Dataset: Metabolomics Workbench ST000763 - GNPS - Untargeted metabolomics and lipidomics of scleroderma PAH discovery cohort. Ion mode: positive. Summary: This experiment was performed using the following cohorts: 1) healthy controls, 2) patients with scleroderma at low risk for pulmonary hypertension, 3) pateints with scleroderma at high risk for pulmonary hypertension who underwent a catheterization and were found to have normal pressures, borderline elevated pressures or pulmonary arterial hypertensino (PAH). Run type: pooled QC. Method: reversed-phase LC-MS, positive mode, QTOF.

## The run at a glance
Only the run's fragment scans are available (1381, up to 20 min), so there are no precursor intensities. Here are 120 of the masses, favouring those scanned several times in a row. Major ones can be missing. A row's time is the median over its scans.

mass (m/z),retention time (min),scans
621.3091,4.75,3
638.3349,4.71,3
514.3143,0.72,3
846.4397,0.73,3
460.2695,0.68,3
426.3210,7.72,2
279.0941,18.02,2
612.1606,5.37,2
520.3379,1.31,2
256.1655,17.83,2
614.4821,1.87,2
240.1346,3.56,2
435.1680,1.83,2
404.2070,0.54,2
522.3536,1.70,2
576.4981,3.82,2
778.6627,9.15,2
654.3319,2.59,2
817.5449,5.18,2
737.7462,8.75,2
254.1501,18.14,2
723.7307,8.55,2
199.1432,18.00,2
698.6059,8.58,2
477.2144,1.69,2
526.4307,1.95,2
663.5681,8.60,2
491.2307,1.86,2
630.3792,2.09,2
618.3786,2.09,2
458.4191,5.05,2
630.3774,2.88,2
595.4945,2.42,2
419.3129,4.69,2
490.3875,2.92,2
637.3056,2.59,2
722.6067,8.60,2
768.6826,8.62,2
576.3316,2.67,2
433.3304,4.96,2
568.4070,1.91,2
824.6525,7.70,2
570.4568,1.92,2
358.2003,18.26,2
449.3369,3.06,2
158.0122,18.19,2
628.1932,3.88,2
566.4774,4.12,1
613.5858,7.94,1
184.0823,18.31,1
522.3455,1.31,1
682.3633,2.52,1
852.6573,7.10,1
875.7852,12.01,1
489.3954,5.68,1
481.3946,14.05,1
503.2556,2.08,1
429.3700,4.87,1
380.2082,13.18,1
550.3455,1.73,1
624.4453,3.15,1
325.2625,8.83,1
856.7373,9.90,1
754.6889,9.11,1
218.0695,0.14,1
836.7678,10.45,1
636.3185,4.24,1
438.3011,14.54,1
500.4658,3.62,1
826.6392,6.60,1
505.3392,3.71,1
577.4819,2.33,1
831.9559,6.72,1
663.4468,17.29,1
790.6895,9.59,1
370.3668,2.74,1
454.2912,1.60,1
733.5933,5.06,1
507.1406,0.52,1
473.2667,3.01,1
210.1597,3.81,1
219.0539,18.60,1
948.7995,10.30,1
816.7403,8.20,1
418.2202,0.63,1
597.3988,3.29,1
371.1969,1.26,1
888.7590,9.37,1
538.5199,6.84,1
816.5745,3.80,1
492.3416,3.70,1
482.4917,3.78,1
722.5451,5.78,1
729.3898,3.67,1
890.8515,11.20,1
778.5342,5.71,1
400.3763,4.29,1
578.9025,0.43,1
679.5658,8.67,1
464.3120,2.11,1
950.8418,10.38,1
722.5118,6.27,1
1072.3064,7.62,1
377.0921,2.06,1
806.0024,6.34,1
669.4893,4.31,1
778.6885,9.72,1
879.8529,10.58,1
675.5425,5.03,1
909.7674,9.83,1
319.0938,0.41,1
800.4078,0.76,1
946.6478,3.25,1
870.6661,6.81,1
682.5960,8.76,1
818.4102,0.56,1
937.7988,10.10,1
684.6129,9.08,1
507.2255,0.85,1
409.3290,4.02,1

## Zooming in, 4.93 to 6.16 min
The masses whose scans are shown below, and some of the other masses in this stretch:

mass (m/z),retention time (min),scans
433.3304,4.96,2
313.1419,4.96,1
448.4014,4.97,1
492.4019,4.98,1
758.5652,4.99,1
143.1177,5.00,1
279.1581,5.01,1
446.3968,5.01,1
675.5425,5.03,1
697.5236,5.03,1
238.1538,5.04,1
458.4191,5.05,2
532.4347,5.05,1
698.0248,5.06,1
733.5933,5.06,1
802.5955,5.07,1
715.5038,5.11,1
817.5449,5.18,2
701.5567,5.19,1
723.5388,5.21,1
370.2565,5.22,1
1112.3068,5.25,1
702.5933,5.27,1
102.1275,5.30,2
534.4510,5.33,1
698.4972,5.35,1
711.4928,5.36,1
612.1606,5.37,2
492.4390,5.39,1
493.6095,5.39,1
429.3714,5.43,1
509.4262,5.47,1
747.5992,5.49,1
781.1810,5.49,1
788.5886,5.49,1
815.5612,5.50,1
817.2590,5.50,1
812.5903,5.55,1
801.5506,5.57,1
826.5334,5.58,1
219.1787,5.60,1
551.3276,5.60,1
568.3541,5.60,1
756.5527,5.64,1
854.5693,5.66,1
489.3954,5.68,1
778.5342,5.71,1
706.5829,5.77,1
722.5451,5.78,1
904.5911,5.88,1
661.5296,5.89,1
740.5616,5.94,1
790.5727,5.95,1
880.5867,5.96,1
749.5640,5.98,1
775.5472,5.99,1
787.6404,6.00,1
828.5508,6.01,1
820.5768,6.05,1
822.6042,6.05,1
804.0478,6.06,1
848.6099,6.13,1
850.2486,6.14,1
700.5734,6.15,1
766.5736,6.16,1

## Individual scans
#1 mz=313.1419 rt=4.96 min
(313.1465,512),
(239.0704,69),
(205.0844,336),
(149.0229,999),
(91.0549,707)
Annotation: Likely Benzyl butyl phthalate, CCCCOC(=O)c1ccccc1C(=O)OCc1ccccc1 or a close isomer (C19H20O4, [M+H]+). Confidence 0.81. Class: Benzene and substituted derivatives.
Candidates for C19H20O4 [M+H]+, with the chance of each:
  0.45 Benzyl butyl phthalate, CCCCOC(=O)c1ccccc1C(=O)OCc1ccccc1
  0.55 not listed
Assigned peaks:
  m/z 313.1465 C19H21O4+ precursor
  m/z 239.0704 C15H11O3+
  m/z 149.0229 C8H5O3+
  m/z 91.0549 C7H7+

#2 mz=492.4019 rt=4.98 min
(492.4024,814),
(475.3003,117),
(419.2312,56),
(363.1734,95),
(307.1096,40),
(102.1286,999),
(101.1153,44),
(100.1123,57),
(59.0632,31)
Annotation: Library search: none. Candidate ion formulas, none certain: C30H54NO4+, score 0.13. Small ions: 102.1286 C6H16N+, 100.1123 C6H14N+.

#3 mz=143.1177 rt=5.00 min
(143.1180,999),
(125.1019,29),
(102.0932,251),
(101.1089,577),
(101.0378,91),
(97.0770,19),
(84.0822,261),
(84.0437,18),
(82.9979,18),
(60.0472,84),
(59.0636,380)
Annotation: Ion formula probably C7H15N2O+. This ion alone may not settle the call.

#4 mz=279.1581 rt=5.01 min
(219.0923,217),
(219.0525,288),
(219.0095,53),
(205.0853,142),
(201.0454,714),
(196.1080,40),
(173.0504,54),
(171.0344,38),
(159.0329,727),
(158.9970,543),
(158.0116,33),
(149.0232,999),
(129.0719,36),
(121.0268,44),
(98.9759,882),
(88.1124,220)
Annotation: Probably not a sample metabolite as such: calcium adduct ion, CaC10H27N2O4+. Confidence 0.73.

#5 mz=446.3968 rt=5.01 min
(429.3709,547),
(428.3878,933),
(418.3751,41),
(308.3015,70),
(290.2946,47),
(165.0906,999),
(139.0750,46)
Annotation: Formula C29H51NO2 ([M+H]+), rings plus double bonds: 5. No structure assigned.
Assigned peaks:
  m/z 429.3709 C29H49O2+
  m/z 428.3878 C29H50NO+
  m/z 165.0906 C10H13O2+
  m/z 139.0750 C8H11O2+

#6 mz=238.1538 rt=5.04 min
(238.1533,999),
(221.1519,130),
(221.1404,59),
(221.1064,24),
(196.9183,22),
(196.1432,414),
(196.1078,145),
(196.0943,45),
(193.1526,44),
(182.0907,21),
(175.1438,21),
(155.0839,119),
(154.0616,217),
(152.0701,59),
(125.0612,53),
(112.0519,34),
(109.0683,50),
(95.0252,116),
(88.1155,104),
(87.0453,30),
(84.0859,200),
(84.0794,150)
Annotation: Ion formula probably C12H20N3O2+. This scan alone may not settle the call. Confidence 0.72.
Assigned peaks:
  m/z 238.1533 C12H20N3O2+ precursor
  m/z 221.1519 C12H19N3O+•
  m/z 196.1432 C10H18N3O+
  m/z 196.1078 C9H14N3O2+
  m/z 154.0616 C6H8N3O2+
  m/z 152.0701 C8H10NO2+
  m/z 95.0252 C4H3N2O+
  m/z 87.0453 C4H7O2+

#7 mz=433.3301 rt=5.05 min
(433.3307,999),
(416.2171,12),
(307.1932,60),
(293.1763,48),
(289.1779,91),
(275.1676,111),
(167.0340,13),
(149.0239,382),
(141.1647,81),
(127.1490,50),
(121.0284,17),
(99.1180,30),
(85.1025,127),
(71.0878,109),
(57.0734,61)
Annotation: Ion formula C27H45O4+; adduct and structure open. Confidence 1.00. Class: Benzene and substituted derivatives.
Assigned peaks:
  m/z 433.3307 C27H45O4+ precursor
  m/z 293.1763 C17H25O4+
  m/z 289.1779 C18H25O3+
  m/z 149.0239 C8H5O3+
  m/z 141.1647 C10H21+
  m/z 127.1490 C9H19+
  m/z 121.0284 C7H5O2+
  m/z 99.1180 C7H15+
  m/z 85.1025 C6H13+

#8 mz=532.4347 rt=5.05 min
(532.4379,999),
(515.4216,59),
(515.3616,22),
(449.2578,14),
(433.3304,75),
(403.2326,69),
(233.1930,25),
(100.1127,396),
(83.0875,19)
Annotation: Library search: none. Candidate ion formulas, none certain: C33H58NO4+, score 0.41. Small ions: 100.1127 C6H14N+.

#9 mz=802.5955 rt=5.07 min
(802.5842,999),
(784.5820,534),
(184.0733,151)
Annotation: Probably PC 36:2;O, C44H84NO9P, as [M+H]+. This scan alone may not settle the call. Confidence 0.74.
Assigned peaks:
  m/z 784.5820 C44H83NO8P+
  m/z 184.0733 C5H15NO4P+

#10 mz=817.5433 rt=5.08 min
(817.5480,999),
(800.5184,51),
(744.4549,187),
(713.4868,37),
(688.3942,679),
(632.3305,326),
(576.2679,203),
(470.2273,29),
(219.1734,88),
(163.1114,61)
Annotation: Ion formula probably C48H73N4O7+. This scan alone may not settle the call. Confidence 0.68.
Assigned peaks:
  m/z 817.5480 C48H73N4O7+ precursor
  m/z 800.5184 C48H70N3O7+
  m/z 744.4549 C44H62N3O7+
  m/z 688.3942 C40H54N3O7+
  m/z 632.3305 C36H46N3O7+
  m/z 576.2679 C32H38N3O7+
  m/z 470.2273 C25H32N3O6+
  m/z 163.1114 C11H15O+

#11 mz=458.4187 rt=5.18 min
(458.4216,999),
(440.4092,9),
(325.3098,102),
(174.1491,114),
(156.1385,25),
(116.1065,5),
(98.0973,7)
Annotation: Ion C27H56NO4+, likely [M+H]+ of C27H55NO4; structure open. Confidence 0.87. Class: Fatty Acyls. This scan alone may not settle the call.
Assigned peaks:
  m/z 458.4216 C27H56NO4+ precursor
  m/z 440.4092 C27H54NO3+
  m/z 325.3098 C21H41O2+
  m/z 174.1491 C9H20NO2+
  m/z 156.1385 C9H18NO+
  m/z 116.1065 C6H14NO+
  m/z 98.0973 C6H12N+

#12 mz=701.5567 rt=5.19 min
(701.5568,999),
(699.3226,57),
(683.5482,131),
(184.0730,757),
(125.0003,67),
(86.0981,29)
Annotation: Lipid: SM 34:2;O2 (C39H77N2O6P, [M+H]+).
Assigned peaks:
  m/z 701.5568 C39H78N2O6P+ precursor
  m/z 683.5482 C39H76N2O5P+
  m/z 184.0730 C5H15NO4P+
  m/z 125.0003 C2H6O4P+

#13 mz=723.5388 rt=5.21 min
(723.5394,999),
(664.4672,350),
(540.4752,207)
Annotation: Comes out with scan 12, and the two masses fit one molecule, C39H77N2O6P, as [M+H]+ there and [M+Na]+ here. A weak lead: SM 34:2;O2, C39H77N2O6P, [M+Na]+. Confidence 0.55.
Assigned peaks:
  m/z 723.5394 C39H77N2NaO6P+ precursor
  m/z 664.4672 C36H68NNaO6P+

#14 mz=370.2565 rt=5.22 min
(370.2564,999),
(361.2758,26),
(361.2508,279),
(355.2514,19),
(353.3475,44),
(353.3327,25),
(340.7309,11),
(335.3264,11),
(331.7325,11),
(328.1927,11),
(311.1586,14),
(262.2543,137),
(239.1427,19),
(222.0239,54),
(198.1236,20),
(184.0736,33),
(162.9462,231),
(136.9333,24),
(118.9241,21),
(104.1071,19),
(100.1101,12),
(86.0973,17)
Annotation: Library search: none. No confident formula. Small ions: 104.1071 C5H14NO+, 86.0973 C5H12N+.

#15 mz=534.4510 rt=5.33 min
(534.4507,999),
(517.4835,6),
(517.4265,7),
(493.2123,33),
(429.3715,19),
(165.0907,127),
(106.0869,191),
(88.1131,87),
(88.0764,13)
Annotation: Level 4: C33H60NO4+.
Assigned peaks:
  m/z 534.4507 C33H60NO4+ precursor
  m/z 429.3715 C29H49O2+
  m/z 165.0907 C10H13O2+

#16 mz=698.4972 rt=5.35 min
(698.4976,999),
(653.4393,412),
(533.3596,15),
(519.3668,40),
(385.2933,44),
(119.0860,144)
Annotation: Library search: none. No confident formula. Losses from the precursor: C2H7N to 653.4393. Small ions: 119.0860 C9H11+.

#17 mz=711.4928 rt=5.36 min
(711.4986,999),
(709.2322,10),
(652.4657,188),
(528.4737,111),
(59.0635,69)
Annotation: Ion formula probably C42H67N2O7+. This ion alone may not settle the call. Confidence 0.84.
Assigned peaks:
  m/z 711.4986 C42H67N2O7+ precursor
  m/z 652.4657 C41H64O6+•

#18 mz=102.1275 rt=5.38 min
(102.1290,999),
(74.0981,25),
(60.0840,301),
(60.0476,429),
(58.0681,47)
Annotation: Ion formula probably C6H16N+.

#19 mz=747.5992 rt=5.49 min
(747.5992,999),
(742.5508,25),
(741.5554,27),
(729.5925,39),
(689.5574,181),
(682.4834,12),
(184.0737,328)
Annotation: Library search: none. Candidate ion formulas, none certain: C41H84N2O7P+, score 0.68. Top candidate: [M+H]+ of C41H83N2O7P. Under C41H84N2O7P+: assigned product ions: 729.5925 C41H82N2O6P+, 689.5574 C38H78N2O6P+, 184.0737 C5H15NO4P+. Losses from the precursor: H2O to 729.5925.

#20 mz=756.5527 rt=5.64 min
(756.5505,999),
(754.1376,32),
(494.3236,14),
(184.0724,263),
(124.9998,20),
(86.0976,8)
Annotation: Lipid: PC 34:3 (C42H78NO8P, [M+H]+). Sum composition; the individual chains are not resolved.
Assigned peaks:
  m/z 756.5505 C42H79NO8P+ precursor
  m/z 494.3236 C24H49NO7P+
  m/z 184.0724 C5H15NO4P+
  m/z 124.9998 C2H6O4P+

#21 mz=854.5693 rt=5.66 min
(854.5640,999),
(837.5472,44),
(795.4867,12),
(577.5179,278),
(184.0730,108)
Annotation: Precursor ion composition C43H85NO13P+; no structure assigned.
Assigned peaks:
  m/z 837.5472 C43H82O13P+
  m/z 577.5179 C37H69O4+
  m/z 184.0730 C5H15NO4P+

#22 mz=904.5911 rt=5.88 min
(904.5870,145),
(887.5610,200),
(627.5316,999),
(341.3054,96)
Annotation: PI 38:4, C47H83O13P, [M+NH4]+; phosphatidylinositol by its class-specific fragments.
Assigned peaks:
  m/z 904.5870 C47H87NO13P+ precursor
  m/z 887.5610 C47H84O13P+
  m/z 341.3054 C21H41O3+

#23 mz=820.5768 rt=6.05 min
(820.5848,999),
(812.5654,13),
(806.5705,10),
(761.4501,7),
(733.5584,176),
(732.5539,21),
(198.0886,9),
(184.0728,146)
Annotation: Ion formula probably C47H83NO8P+. This scan alone may not settle the call.

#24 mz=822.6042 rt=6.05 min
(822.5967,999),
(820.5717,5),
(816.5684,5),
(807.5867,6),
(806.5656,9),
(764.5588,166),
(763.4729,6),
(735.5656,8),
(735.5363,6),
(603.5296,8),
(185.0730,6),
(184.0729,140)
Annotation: The ion is best explained as C47H85NO8P+.
Assigned peaks:
  m/z 822.5967 C47H85NO8P+ precursor
  m/z 806.5656 C46H81NO8P+
  m/z 764.5588 C44H79NO7P+
  m/z 184.0729 C5H15NO4P+

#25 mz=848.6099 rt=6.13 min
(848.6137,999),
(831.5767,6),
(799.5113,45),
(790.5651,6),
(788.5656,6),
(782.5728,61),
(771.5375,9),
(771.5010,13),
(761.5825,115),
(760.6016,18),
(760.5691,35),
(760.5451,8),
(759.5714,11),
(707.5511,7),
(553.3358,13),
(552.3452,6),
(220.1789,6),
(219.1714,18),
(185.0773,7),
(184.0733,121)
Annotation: The ion is best explained as C49H87NO8P+.
Assigned peaks:
  m/z 848.6137 C49H87NO8P+ precursor
  m/z 788.5656 C46H79NO7P+
  m/z 782.5728 C44H81NO8P+
  m/z 771.5375 C46H76O7P+
  m/z 761.5825 C46H82O6P+
  m/z 760.6016 C46H83NO5P+
  m/z 760.5451 C48H75NO4P+
  m/z 759.5714 C46H80O6P+
  m/z 552.3452 C30H51NO6P+
  m/z 184.0733 C5H15NO4P+

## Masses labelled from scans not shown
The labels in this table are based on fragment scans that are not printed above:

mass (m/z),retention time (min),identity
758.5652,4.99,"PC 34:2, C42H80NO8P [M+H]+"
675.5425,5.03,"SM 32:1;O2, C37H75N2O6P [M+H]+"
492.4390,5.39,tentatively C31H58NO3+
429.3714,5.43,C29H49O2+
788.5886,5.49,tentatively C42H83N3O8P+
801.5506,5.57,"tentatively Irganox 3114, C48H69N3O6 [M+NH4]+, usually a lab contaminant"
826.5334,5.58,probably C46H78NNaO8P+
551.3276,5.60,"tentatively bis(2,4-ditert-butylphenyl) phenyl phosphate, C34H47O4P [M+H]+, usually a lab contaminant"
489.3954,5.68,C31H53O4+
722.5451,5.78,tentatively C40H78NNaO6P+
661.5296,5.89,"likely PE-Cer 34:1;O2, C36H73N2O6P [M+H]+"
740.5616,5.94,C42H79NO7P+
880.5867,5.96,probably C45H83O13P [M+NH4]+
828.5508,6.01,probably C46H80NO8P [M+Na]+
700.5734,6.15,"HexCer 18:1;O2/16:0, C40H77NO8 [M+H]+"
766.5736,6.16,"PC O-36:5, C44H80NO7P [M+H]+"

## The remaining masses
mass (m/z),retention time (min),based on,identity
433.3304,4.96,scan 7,C27H45O4+
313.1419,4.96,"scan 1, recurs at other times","likely Benzyl butyl phthalate or an isomer, C19H20O4 [M+H]+, usually a lab contaminant (perhaps background, or a peak's tail)"
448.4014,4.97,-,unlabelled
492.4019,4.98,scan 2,unlabelled
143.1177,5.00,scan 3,tentatively C7H15N2O+
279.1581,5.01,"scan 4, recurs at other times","probably a calcium adduct ion (perhaps background, or a peak's tail)"
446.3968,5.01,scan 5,probably C29H51NO2 [M+H]+
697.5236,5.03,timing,probably [M+Na]+ of the molecule that gives 675.5425 (SM 32:1;O2)
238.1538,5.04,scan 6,tentatively C12H20N3O2+
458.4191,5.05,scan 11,probably C27H55NO4 [M+H]+
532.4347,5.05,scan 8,unlabelled
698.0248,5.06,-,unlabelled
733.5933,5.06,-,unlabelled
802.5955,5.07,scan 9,"likely PC 36:2;O, C44H84NO9P [M+H]+"
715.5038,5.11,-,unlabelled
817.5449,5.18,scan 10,tentatively C48H73N4O7+
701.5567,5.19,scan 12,"SM 34:2;O2, C39H77N2O6P [M+H]+"
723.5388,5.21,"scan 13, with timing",probably [M+Na]+ of the molecule that gives 701.5567 (SM 34:2;O2)
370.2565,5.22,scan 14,unlabelled
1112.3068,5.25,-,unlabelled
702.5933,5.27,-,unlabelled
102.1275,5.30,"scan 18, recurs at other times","tentatively C6H16N+ (perhaps background, or a peak's tail)"
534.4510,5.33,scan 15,C33H60NO4+
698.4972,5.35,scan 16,unlabelled
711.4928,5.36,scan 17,tentatively C42H67N2O7+
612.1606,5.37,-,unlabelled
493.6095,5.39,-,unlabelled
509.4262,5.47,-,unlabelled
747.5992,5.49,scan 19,unlabelled
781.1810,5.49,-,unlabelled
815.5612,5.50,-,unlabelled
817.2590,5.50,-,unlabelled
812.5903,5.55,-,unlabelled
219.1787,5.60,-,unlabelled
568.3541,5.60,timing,"probably [M+NH4]+ of the molecule that gives 551.3276 (tentatively bis(2,4-ditert-butylphenyl) phenyl phosphate), usually a lab contaminant"
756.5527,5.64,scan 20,"PC 34:3, C42H78NO8P [M+H]+"
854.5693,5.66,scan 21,C43H85NO13P+
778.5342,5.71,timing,probably [M+Na]+ of the molecule that gives 756.5527 (PC 34:3)
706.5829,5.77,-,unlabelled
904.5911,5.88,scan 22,"PI 38:4, C47H83O13P [M+NH4]+"
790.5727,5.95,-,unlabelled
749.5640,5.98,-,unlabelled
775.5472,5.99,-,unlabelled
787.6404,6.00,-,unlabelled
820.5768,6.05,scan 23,tentatively C47H83NO8P+
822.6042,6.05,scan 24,C47H85NO8P+
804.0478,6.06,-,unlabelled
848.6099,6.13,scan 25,C49H87NO8P+
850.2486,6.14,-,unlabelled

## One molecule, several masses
- At 5.03 min, 2 masses probably come from one molecule, SM 32:1;O2 (C37H75N2O6P): 675.5425 [M+H]+ and 697.5236 [M+Na]+.
- At 5.19 min, 2 masses probably come from one molecule, SM 34:2;O2 (C39H77N2O6P): 701.5567 [M+H]+ and 723.5388 [M+Na]+.
- At 5.60 min, 2 masses probably come from one molecule, tentatively bis(2,4-ditert-butylphenyl) phenyl phosphate (C34H47O4P), usually a lab contaminant: 551.3276 [M+H]+ and 568.3541 [M+NH4]+.
- At 5.64 min, 2 masses probably come from one molecule, PC 34:3 (C42H78NO8P): 756.5527 [M+H]+ and 778.5342 [M+Na]+.